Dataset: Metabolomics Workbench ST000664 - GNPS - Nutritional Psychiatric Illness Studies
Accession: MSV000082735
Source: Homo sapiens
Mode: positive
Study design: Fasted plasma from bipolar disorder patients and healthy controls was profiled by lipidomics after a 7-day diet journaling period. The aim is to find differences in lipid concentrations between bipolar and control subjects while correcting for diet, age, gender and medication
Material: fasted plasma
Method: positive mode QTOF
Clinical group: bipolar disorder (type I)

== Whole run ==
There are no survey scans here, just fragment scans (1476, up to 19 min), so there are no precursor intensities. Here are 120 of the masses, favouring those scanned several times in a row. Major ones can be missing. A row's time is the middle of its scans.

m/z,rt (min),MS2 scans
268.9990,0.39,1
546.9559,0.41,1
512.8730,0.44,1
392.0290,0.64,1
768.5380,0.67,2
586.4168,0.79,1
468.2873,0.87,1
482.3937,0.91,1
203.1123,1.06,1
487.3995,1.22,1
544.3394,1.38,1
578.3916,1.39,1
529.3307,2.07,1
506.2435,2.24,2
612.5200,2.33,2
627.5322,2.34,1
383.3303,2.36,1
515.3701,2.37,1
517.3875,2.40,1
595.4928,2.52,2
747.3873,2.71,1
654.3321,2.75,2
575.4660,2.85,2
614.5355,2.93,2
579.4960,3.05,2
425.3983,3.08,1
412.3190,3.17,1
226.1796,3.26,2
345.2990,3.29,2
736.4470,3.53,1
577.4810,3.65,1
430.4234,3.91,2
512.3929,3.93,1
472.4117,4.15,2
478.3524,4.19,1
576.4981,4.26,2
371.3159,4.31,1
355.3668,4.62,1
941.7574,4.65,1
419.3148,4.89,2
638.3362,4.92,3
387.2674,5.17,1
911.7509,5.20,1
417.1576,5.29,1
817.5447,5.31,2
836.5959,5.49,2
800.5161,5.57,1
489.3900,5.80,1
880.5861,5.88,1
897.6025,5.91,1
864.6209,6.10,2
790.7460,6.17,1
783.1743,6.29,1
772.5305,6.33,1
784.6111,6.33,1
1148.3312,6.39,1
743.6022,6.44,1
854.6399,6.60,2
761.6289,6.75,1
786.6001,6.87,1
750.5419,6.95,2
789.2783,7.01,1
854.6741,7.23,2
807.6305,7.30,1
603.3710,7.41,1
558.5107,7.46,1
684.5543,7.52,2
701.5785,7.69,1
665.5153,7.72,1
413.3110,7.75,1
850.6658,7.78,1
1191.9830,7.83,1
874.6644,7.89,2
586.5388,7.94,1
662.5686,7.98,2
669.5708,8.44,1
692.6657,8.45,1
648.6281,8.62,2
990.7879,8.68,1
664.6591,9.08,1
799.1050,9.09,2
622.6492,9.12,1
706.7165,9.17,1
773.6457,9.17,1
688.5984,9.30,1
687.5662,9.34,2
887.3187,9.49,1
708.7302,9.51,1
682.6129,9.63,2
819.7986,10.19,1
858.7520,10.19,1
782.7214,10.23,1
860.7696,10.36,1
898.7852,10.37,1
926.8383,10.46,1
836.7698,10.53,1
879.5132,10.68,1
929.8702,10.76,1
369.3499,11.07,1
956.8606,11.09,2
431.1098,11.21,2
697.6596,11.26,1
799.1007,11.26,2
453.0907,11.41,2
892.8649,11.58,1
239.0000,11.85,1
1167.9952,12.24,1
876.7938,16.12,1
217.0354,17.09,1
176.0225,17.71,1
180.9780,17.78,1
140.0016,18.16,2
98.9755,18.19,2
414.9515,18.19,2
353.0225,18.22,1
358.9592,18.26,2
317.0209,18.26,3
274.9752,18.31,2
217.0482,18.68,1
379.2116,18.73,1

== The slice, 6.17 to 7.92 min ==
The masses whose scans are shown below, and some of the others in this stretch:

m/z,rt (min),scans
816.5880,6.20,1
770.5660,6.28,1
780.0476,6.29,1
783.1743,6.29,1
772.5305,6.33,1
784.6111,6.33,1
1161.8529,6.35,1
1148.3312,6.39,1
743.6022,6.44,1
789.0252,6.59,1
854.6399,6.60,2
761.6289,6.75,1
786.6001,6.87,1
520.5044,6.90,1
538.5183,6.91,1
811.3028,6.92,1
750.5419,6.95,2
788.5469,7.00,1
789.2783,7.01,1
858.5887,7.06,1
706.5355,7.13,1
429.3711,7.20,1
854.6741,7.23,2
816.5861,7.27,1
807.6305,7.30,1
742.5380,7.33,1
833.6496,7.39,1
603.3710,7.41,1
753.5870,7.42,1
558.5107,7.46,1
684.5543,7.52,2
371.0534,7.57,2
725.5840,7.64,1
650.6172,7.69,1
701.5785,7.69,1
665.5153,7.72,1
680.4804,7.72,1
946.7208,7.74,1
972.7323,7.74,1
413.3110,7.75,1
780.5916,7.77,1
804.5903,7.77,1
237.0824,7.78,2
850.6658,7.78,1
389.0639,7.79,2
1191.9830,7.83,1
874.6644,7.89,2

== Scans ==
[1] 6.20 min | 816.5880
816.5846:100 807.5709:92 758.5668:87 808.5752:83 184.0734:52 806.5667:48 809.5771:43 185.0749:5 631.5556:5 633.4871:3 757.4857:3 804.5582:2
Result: [M+H]+ of PC O-40:8, C48H82NO7P (rule-based lipid annotation).
Annotated peaks:
  184.0734 C5H15NO4P+
  758.5668 C46H79O6P+•
  816.5846 precursor

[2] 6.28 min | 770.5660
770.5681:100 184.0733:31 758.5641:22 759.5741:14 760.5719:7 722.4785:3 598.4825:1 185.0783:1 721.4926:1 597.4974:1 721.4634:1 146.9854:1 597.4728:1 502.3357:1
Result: Tentative composition C43H81NO8P+. This spectrum alone may not be enough to confirm it.

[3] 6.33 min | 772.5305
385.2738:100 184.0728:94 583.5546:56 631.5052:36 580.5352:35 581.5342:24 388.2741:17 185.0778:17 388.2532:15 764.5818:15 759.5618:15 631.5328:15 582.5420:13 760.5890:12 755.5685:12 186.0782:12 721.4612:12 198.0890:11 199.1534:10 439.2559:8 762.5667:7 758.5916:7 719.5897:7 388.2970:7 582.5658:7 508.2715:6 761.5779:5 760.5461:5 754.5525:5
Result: Tentative composition C45H75NO7P+.

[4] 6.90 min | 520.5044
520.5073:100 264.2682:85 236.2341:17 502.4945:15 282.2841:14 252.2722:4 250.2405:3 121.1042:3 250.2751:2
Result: Tentative composition C34H66NO2+. Another ion of the same compound would help confirm this. Estimated probability 0.76.
Annotated peaks:
  264.2682 C18H34N+
  520.5073 precursor

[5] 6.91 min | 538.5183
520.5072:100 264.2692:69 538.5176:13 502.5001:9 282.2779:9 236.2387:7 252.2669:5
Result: Cer 18:1;O2/16:0, C34H67NO3, [M+H]+; ceramide by its class-specific fragments.
Annotated peaks:
  236.2387 C16H30N+
  264.2692 C18H34N+
  282.2779 C18H36NO+
  502.5001 C34H64NO+ (loss of 2 H2O)
  520.5072 C34H66NO2+ (loss of H2O)
  538.5176 precursor

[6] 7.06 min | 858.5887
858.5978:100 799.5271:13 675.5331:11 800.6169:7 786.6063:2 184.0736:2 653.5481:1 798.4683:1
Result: A weak lead: PC 40:6, C48H84NO8P, [M+Na]+. The selected precursor is its M+2 isotope peak. Estimated probability 0.56.

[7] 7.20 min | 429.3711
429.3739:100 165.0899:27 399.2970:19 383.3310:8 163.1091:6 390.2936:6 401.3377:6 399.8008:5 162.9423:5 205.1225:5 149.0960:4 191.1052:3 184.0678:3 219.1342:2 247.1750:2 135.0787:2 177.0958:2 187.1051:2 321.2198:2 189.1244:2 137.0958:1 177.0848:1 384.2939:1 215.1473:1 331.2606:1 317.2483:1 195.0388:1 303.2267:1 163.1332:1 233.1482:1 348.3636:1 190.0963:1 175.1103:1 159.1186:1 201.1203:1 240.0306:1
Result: Tentative composition C29H49O2+. This spectrum alone may not be enough to confirm it.

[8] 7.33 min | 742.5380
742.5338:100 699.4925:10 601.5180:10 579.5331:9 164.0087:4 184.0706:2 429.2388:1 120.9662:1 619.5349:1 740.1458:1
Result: Tentative composition C39H78NNaO8P+. Estimated probability 0.87. Class: Glycerophospholipids.
Annotated peaks:
  164.0087 C2H8NNaO4P+
  429.2388 C20H39NaO6P+
  601.5180 C37H70NaO4+
  699.4925 C37H73NaO8P+ (loss of C2H5N)
  742.5338 precursor

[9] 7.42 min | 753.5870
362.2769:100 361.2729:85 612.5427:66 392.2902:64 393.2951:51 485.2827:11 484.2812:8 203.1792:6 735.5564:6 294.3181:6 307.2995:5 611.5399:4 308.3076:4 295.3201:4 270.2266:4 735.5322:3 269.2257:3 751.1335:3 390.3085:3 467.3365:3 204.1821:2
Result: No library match. Ranked ion formulas (unconfirmed): C43H82N2O6P+, score 0.09.

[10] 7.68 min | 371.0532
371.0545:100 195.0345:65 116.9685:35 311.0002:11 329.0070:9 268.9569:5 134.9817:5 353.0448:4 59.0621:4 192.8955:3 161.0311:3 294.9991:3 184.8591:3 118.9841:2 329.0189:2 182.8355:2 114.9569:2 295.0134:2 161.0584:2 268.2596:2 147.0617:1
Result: Likely metal adduct ion. Estimated probability 0.78.

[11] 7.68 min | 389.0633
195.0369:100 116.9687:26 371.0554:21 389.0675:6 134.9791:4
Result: Possibly a dimer of the ion at 195.0369. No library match. No formula scored well. Mass differences fit H2O to 371.0554.

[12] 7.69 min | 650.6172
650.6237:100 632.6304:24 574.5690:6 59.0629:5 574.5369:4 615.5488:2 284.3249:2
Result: Likely inorganic or metal-containing ion. This scan alone may not settle the call. Estimated probability 0.78.

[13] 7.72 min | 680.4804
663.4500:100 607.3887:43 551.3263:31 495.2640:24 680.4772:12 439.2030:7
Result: Composition C42H67NO4P+; not identified further.

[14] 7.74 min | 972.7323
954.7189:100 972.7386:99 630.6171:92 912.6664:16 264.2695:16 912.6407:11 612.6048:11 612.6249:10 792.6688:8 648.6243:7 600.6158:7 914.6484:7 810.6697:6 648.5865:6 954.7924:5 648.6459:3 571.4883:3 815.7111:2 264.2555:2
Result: Composition C54H102NO13+; not identified further. This scan alone may not settle the call.

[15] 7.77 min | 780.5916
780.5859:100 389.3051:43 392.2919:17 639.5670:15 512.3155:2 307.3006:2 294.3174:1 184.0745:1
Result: A weak lead: PE O-40:5, C45H82NO7P, [M+H]+. Estimated probability 0.52.
Annotated peaks:
  389.3051 C25H41O3+
  392.2919 C20H43NO4P+
  512.3155 C27H47NO6P+
  780.5859 precursor

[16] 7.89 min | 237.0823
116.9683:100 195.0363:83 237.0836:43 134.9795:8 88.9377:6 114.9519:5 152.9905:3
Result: Likely inorganic or metal-containing ion. Estimated probability 0.93.

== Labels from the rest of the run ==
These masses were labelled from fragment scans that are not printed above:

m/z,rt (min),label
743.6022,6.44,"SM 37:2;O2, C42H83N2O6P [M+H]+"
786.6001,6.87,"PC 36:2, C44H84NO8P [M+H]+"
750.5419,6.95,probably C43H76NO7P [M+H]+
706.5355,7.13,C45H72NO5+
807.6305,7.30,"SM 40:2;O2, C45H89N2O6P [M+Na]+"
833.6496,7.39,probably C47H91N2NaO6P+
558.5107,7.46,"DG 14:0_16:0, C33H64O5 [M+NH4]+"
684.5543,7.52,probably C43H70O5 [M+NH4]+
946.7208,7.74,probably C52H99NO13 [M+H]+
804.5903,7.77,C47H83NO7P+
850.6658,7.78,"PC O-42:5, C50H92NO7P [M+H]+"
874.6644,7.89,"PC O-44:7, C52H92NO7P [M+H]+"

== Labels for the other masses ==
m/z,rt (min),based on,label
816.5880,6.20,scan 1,"PC O-40:8, C48H82NO7P [M+H]+"
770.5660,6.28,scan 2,tentatively C43H81NO8P+
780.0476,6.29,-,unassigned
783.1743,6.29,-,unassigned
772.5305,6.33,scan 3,tentatively C45H75NO7P+
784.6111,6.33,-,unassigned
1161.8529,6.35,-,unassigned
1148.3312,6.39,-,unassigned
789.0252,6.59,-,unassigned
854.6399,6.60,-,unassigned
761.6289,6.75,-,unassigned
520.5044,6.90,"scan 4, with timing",probably [M+H-H2O]+ of the molecule that gives 538.5183 (Cer 18:1;O2/16:0)
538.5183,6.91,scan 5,"Cer 18:1;O2/16:0, C34H67NO3 [M+H]+"
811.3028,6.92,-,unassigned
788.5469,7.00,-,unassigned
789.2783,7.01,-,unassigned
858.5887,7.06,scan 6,perhaps an isotope peak of C48H84NNaO8P+
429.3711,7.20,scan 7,tentatively C29H49O2+
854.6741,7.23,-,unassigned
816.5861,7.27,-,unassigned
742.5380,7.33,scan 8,tentatively C39H78NNaO8P+
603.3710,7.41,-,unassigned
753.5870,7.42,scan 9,unassigned
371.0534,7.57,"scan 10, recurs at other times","probably a metal adduct ion (perhaps background, or a peak's tail)"
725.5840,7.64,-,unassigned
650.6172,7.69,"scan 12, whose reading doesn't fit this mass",unassigned
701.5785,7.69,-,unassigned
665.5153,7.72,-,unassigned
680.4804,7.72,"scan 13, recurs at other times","probably C42H67NO4P+ (perhaps background, or a peak's tail)"
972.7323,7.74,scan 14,probably C54H102NO13+
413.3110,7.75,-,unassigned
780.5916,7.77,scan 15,"tentatively PE O-40:5, C45H82NO7P [M+H]+"
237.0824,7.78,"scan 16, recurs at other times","probably an inorganic or metal-containing ion (perhaps background, or a peak's tail)"
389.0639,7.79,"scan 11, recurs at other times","unassigned (perhaps background, or a peak's tail)"
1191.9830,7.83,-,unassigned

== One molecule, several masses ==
- At 6.91 min, 2 masses probably come from one molecule, Cer 18:1;O2/16:0 (C34H67NO3): 538.5183 [M+H]+ and 520.5044 [M+H-H2O]+.